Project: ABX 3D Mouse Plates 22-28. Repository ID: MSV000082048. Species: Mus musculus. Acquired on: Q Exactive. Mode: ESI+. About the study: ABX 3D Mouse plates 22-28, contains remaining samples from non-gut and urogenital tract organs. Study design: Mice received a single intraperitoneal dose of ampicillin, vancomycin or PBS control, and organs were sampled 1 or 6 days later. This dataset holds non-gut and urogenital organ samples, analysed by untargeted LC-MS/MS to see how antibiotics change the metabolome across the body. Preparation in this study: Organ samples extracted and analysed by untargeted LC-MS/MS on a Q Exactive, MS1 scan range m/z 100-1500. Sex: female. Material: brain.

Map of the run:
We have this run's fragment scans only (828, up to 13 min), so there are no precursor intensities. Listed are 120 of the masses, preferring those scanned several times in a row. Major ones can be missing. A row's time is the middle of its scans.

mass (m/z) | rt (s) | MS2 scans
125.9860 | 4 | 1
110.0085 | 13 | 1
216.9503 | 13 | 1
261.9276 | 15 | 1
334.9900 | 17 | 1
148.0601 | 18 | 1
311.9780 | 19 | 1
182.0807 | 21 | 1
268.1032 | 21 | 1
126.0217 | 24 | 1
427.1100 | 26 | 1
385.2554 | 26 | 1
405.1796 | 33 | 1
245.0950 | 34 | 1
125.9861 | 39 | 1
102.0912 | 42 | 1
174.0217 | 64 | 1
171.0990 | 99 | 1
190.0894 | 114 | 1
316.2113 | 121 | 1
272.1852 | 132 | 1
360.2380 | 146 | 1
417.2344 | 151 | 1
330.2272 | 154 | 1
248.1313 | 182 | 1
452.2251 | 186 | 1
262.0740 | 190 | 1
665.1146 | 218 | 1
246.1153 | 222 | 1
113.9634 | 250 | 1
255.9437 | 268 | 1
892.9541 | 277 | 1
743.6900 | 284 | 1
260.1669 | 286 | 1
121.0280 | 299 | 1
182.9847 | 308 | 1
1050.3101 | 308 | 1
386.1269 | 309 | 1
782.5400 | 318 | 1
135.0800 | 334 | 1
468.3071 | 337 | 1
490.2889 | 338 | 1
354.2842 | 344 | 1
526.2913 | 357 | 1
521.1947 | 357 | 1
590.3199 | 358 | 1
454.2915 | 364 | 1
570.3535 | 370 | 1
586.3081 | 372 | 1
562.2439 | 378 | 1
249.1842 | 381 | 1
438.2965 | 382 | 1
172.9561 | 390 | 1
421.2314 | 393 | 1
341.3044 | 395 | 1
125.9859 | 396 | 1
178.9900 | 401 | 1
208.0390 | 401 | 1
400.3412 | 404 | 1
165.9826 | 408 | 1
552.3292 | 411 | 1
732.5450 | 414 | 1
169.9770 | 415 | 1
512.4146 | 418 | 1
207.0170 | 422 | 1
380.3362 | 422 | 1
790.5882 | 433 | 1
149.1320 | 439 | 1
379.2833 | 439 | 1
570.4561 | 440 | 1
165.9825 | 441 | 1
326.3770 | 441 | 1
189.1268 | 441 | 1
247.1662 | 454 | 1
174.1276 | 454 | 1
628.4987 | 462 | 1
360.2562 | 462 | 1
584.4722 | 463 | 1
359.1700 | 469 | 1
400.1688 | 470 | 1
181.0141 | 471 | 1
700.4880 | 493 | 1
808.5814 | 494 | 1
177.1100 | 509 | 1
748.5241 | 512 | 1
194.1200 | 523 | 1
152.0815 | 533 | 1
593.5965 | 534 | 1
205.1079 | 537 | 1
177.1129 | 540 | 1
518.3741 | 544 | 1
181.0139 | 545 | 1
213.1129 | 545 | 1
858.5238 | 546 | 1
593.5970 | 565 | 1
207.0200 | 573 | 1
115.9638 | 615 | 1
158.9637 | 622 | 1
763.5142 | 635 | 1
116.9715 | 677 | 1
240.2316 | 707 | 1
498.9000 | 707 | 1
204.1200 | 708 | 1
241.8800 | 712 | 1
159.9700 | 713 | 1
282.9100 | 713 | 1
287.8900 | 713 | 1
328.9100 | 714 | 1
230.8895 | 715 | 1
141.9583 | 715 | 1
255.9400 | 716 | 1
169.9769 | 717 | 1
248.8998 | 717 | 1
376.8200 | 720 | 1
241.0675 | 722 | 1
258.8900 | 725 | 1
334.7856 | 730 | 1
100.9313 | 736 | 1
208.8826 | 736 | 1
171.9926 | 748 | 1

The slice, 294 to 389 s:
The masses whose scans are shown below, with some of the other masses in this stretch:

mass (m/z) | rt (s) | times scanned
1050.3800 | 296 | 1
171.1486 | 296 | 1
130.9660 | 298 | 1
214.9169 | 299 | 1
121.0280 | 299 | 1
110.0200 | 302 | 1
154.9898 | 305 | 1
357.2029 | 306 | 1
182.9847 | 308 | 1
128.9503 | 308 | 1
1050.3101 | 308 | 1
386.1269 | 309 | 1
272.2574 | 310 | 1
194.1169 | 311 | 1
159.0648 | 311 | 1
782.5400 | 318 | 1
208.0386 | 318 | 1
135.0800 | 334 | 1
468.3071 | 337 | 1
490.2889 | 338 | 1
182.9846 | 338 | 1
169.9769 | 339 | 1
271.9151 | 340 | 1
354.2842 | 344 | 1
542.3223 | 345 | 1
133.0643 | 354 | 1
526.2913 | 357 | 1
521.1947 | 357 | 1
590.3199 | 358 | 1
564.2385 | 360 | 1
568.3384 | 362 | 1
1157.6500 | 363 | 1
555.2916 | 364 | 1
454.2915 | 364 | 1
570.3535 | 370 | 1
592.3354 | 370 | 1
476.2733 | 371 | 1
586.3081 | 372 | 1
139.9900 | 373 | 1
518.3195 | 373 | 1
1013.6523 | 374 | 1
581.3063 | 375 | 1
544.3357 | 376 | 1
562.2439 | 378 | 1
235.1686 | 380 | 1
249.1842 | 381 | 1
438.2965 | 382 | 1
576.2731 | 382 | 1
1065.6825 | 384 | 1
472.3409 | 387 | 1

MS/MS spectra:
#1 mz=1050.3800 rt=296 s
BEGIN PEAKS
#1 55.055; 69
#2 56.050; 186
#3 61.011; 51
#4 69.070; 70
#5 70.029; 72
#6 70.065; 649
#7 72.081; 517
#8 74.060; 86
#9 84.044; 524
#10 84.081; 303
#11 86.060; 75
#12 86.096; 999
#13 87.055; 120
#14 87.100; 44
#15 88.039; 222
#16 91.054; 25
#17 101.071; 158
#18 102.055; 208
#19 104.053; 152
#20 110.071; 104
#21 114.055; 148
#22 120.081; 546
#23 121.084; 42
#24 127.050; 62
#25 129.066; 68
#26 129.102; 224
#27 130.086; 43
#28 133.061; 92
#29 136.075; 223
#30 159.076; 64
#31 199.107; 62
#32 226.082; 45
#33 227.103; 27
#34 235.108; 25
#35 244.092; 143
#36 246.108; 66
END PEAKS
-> Low-mass fragments fit 159.076 C6H11N2O3+, 136.075 C8H10NO+, 129.102 C6H13N2O+, 129.066 C5H9N2O2+, 127.050 C5H7N2O2+, 120.081 C8H10N+, 114.055 C5H8NO2+, 110.071 C5H8N3+, 102.055 C4H8NO2+, 101.071 C4H9N2O+, 88.039 C3H6NO2+, 87.055 C3H7N2O+, 86.096 C5H12N+, 86.060 C4H8NO+, 84.081 C5H10N+, 84.044 C4H6NO+, 74.060 C3H8NO+, 72.081 C4H10N+, 70.065 C4H8N+, 70.029 C3H4NO+, 69.070 C5H9+, 56.050 C3H6N+, 55.055 C4H7+. Often a marker: 136.075 (tyrosine immonium), 120.081 (phenylalanine immonium), 86.096 (leucine or isoleucine immonium); isomers are possible. No confident formula. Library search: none.

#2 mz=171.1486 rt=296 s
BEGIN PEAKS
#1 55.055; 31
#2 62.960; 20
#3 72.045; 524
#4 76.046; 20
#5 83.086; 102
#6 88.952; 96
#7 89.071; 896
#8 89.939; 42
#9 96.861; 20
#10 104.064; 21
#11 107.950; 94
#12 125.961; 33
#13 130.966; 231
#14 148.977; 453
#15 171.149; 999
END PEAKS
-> [M+H]+ of C9H18N2O; best candidate, uncertain: 3-Cyclohexyl-1,1-dimethylurea, CN(C)C(=O)NC1CCCCC1. Estimated probability 0.59.
Ranked candidates for C9H18N2O [M+H]+: 59% 3-Cyclohexyl-1,1-dimethylurea, CN(C)C(=O)NC1CCCCC1; 41% not listed
Assigned peaks: 171.149: precursor; 89.071: C3H9N2O+ (C6H10 lost); 83.086: C6H11+ (C3H8N2O lost); 72.045: C3H6NO+ (C6H13N lost)

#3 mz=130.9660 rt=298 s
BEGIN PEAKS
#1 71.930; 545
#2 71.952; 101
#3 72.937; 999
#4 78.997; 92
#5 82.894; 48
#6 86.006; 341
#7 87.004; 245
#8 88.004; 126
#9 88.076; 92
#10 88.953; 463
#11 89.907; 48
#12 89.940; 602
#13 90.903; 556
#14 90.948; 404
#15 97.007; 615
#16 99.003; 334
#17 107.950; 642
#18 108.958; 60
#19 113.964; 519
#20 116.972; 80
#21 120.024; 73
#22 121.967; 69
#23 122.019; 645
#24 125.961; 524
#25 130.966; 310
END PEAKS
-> Likely iron adduct ion: FeC2H5NO2+. Estimated probability 0.97.

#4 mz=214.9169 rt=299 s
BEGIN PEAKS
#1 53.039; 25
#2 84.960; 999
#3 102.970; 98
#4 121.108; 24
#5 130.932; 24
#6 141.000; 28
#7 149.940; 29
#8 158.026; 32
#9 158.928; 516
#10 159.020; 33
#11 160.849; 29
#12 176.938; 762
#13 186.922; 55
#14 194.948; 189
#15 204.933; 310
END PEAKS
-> Likely inorganic or metal-containing ion. Estimated probability 0.80.

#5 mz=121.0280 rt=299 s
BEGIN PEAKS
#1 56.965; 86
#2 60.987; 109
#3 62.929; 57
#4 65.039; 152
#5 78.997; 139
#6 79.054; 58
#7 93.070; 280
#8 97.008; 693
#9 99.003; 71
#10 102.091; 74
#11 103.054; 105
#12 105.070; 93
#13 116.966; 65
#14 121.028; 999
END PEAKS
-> Best ion formula, uncertain: C7H5O2+.

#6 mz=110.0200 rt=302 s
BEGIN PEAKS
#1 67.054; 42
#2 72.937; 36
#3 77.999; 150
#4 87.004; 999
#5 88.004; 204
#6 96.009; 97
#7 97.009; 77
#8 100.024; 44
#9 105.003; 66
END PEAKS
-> Likely inorganic or metal-containing ion. A better scan would help confirm this. Estimated probability 0.89.

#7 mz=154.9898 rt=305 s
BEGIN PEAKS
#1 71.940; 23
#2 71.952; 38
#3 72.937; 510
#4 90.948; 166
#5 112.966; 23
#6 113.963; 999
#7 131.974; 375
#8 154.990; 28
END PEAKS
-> Likely inorganic or metal-containing ion. Estimated probability 0.80.

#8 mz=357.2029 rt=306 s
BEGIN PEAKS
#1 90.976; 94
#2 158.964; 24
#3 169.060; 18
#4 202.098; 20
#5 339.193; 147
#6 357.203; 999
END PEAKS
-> Best ion formula, uncertain: C20H30NaO4+. A better scan would help confirm this. Estimated probability 0.88.
Assigned peaks: 357.203: precursor; 339.193: C20H28NaO3+ (H2O lost); 202.098: C13H14O2+•

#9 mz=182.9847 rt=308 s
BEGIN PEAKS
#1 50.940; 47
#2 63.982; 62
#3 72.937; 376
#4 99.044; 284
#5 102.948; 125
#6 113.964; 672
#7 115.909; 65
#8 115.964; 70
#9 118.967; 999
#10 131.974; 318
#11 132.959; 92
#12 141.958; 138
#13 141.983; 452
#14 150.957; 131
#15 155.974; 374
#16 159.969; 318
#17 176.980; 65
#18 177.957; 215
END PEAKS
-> Likely inorganic or metal-containing ion. Estimated probability 0.80.

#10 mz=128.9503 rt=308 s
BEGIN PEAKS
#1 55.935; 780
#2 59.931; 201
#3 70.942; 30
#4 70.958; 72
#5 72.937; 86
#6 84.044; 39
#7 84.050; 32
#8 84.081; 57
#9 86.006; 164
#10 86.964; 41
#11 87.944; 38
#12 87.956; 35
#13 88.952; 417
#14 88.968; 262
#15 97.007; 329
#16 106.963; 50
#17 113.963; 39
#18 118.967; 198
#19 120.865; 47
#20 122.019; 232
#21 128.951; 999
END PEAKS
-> Likely inorganic or metal-containing ion. Estimated probability 0.80.

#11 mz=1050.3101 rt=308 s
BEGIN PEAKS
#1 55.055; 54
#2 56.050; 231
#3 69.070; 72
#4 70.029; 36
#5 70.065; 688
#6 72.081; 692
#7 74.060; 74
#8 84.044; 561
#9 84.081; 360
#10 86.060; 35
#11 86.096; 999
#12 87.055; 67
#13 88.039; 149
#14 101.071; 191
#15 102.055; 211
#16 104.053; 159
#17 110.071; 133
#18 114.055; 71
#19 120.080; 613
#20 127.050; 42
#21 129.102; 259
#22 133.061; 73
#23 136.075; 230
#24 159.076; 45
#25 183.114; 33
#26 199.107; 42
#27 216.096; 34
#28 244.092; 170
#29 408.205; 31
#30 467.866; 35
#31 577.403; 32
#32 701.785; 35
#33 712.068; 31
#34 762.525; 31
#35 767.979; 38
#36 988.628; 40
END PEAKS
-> Low-mass fragments fit 136.075 C8H10NO+, 129.102 C6H13N2O+, 120.080 C8H10N+, 114.055 C5H8NO2+, 110.071 C5H8N3+, 102.055 C4H8NO2+, 101.071 C4H9N2O+, 88.039 C3H6NO2+, 87.055 C3H7N2O+, 86.096 C5H12N+, 84.081 C5H10N+, 84.044 C4H6NO+, 74.060 C3H8NO+, 72.081 C4H10N+, 70.065 C4H8N+, 69.070 C5H9+, 56.050 C3H6N+, 55.055 C4H7+. Often a marker: 136.075 (tyrosine immonium), 120.080 (phenylalanine immonium), 86.096 (leucine or isoleucine immonium); isomers are possible. No confident formula. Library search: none.

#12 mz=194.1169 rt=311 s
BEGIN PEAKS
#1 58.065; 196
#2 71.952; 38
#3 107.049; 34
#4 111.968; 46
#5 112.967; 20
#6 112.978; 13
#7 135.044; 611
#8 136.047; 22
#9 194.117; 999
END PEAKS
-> [M]+ of C11H16NO2; best candidate, uncertain: (4-carboxyphenyl)methyl-trimethylazanium, C[N+](C)(C)Cc1ccc(C(=O)O)cc1. Estimated probability 0.58.
Ranked candidates for C11H16NO2 [M]+: 58% (4-carboxyphenyl)methyl-trimethylazanium, C[N+](C)(C)Cc1ccc(C(=O)O)cc1; 6% (3-carboxyphenyl)methyl-trimethylazanium, C[N+](C)(C)Cc1cccc(C(=O)O)c1; 36% not listed
Assigned peaks: 194.117: precursor; 135.044: C8H7O2+ (C3H9N lost); 107.049: C7H7O+ (C4H9NO lost); 58.065: C3H8N+ (C8H8O2 lost)

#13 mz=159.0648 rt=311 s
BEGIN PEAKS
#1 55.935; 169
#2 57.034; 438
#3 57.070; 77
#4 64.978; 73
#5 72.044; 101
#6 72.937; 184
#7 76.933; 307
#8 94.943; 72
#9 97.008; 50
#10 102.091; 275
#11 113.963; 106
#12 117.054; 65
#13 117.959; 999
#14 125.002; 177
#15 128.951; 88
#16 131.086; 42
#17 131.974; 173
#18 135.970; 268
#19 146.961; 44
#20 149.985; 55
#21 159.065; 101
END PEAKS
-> Best ion formula, uncertain: C7H11O4+. A better scan would help confirm this. Some main peaks are unassigned, so the spectrum may be mixed.

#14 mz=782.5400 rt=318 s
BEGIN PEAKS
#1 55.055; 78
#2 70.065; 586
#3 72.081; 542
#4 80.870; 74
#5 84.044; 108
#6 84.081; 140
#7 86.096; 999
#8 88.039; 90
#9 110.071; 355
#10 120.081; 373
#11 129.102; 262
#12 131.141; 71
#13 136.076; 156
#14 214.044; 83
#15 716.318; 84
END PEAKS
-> Low-mass fragments fit 136.076 C8H10NO+, 129.102 C6H13N2O+, 120.081 C8H10N+, 110.071 C5H8N3+, 88.039 C3H6NO2+, 86.096 C5H12N+, 84.081 C5H10N+, 84.044 C4H6NO+, 72.081 C4H10N+, 70.065 C4H8N+, 55.055 C4H7+. Often a marker: 136.076 (tyrosine immonium), 120.081 (phenylalanine immonium), 110.071 (histidine immonium); isomers are possible. No confident formula. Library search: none.

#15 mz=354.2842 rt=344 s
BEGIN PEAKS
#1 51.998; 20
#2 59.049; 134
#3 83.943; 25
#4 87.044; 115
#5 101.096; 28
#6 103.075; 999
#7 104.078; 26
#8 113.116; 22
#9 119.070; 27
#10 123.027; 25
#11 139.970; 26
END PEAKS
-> Likely formula C17H36O6 ([M+NH4]+, ion C17H40NO6+). Estimated probability 0.93. Likely class: Organooxygen compounds.
Ranked candidates for C17H36O6 [M+NH4]+: 42% CCCCOCCOCCOCOCCOCCOCCCC; 58% not listed
Assigned peaks: 103.075: C5H11O2+; 87.044: C4H7O2+; 59.049: C3H7O+

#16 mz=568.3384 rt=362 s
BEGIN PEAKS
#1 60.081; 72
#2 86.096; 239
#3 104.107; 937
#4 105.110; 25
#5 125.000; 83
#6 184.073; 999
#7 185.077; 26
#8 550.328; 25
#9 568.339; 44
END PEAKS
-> Lipid: LPC 22:6 (C30H50NO7P, [M+H]+). The chain is known only by its carbons and double bonds.
Assigned peaks: 568.339: precursor; 184.073: C5H15NO4P+; 125.000: C2H6O4P+; 104.107: C5H14NO+; 86.096: C5H12N+; 60.081: C3H10N+

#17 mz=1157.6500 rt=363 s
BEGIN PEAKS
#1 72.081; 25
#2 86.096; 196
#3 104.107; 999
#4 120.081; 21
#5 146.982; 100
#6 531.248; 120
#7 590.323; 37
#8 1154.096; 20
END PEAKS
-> Appears at about the same time as scan 16, and the two masses fit one molecule, C30H50NO7P, as [M+H]+ there and [2M+Na]+ here. The ion is then C60H100N2NaO14P2+.
Assigned peaks: 146.982: C2H5NaO4P+; 104.107: C5H14NO+; 86.096: C5H12N+

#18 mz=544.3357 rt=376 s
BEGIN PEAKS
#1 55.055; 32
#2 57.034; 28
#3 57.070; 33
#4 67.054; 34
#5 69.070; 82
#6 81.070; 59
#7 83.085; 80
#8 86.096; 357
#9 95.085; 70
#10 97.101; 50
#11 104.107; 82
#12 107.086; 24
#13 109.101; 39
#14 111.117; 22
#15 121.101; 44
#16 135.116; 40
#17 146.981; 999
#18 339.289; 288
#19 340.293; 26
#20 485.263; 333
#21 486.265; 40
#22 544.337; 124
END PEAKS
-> The ion is C26H52NNaO7P+. Estimated probability 0.99.
Assigned peaks: 544.337: precursor; 485.263: C23H43NaO7P+ (C3H9N lost); 339.289: C21H39O3+; 146.981: C2H5NaO4P+; 121.101: C9H13+; 104.107: C5H14NO+; 97.101: C7H13+; 95.085: C7H11+; 86.096: C5H12N+; 83.085: C6H11+; 81.070: C6H9+; 69.070: C5H9+

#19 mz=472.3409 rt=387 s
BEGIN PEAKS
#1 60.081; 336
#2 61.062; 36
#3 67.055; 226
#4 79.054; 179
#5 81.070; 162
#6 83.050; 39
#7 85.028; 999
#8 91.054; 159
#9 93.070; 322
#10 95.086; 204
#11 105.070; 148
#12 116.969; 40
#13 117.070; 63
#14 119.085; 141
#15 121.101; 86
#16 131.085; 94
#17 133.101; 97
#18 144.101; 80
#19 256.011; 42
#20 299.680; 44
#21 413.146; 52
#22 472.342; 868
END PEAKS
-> The ion is C29H46NO4+. Estimated probability 1.00. Likely class: Fatty Acyls.
Assigned peaks: 472.342: precursor; 144.101: C7H14NO2+; 133.101: C10H13+; 131.085: C10H11+; 121.101: C9H13+; 119.085: C9H11+; 117.070: C9H9+; 105.070: C8H9+; 95.086: C7H11+; 93.070: C7H9+; 91.054: C7H7+; 85.028: C4H5O2+; 81.070: C6H9+; 79.054: C6H7+; 67.055: C5H7+; 60.081: C3H10N+

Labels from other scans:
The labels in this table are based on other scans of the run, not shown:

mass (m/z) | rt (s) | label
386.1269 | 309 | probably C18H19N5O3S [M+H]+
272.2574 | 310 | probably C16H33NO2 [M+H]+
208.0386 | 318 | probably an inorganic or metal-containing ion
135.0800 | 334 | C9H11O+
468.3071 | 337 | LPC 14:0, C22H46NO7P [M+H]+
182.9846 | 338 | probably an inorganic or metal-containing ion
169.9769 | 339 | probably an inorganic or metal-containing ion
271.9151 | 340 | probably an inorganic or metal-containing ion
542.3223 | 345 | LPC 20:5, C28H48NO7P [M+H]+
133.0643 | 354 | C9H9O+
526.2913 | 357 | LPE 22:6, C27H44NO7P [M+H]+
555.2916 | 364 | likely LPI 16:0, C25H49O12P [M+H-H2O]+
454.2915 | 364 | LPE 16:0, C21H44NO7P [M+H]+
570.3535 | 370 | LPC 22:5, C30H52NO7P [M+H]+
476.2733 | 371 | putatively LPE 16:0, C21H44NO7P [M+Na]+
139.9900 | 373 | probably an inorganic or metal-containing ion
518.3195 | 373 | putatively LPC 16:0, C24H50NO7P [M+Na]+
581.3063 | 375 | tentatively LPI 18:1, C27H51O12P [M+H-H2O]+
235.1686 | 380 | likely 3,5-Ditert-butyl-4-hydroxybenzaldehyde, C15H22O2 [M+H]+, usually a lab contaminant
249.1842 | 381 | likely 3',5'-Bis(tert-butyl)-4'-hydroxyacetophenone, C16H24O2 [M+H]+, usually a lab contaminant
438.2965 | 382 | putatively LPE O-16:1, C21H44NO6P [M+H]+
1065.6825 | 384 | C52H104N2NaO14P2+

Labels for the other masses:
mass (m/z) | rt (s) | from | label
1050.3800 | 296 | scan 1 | unknown
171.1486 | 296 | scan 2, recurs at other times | tentatively 3-Cyclohexyl-1,1-dimethylurea, C9H18N2O [M+H]+ (perhaps background, or a peak's tail)
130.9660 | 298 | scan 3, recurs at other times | probably an iron adduct ion (perhaps background, or a peak's tail)
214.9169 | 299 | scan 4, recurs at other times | probably an inorganic or metal-containing ion (perhaps background, or a peak's tail)
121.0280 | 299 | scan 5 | tentatively C7H5O2+
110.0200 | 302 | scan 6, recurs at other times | probably an inorganic or metal-containing ion (perhaps background, or a peak's tail)
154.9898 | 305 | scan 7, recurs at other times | probably an inorganic or metal-containing ion (perhaps background, or a peak's tail)
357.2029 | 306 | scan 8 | tentatively C20H30NaO4+
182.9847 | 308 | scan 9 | probably an inorganic or metal-containing ion
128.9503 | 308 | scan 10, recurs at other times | probably an inorganic or metal-containing ion (perhaps background, or a peak's tail)
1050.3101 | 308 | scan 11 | unknown
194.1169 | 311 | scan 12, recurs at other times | tentatively (4-carboxyphenyl)methyl-trimethylazanium, C11H16NO2 [M]+, usually a lab contaminant (perhaps background, or a peak's tail)
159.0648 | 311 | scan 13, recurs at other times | tentatively C7H11O4+ (the spectrum may be mixed) (perhaps background, or a peak's tail)
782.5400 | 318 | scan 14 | unknown
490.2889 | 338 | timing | probably [M+Na]+ of the molecule that gives 468.3071 (LPC 14:0)
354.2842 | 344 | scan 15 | probably C17H36O6 [M+NH4]+
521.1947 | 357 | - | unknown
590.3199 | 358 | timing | probably [M+Na]+ of the molecule that gives 568.3384 (LPC 22:6)
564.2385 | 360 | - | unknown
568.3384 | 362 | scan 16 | LPC 22:6, C30H50NO7P [M+H]+
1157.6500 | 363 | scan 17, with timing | probably [2M+Na]+ of the molecule that gives 568.3384 (LPC 22:6)
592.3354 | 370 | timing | probably [M+Na]+ of the molecule that gives 570.3535 (LPC 22:5)
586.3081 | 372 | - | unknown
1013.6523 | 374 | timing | probably [2M+Na]+ of the molecule that gives 518.3195 (putatively LPC 16:0)
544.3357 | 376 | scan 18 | C26H52NNaO7P+
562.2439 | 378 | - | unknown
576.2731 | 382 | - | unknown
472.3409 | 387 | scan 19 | C29H46NO4+

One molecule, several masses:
- At 337 s, 2 masses probably come from one molecule, LPC 14:0 (C22H46NO7P): 468.3071 [M+H]+ and 490.2889 [M+Na]+.
- At 362 s, 3 masses probably come from one molecule, LPC 22:6 (C30H50NO7P): 568.3384 [M+H]+, 590.3199 [M+Na]+ and 1157.6500 [2M+Na]+.
- At 370 s, 2 masses probably come from one molecule, LPC 22:5 (C30H52NO7P): 570.3535 [M+H]+ and 592.3354 [M+Na]+.
- At 373 s, 2 masses probably come from one molecule, putatively LPC 16:0 (C24H50NO7P): 518.3195 [M+Na]+ and 1013.6523 [2M+Na]+.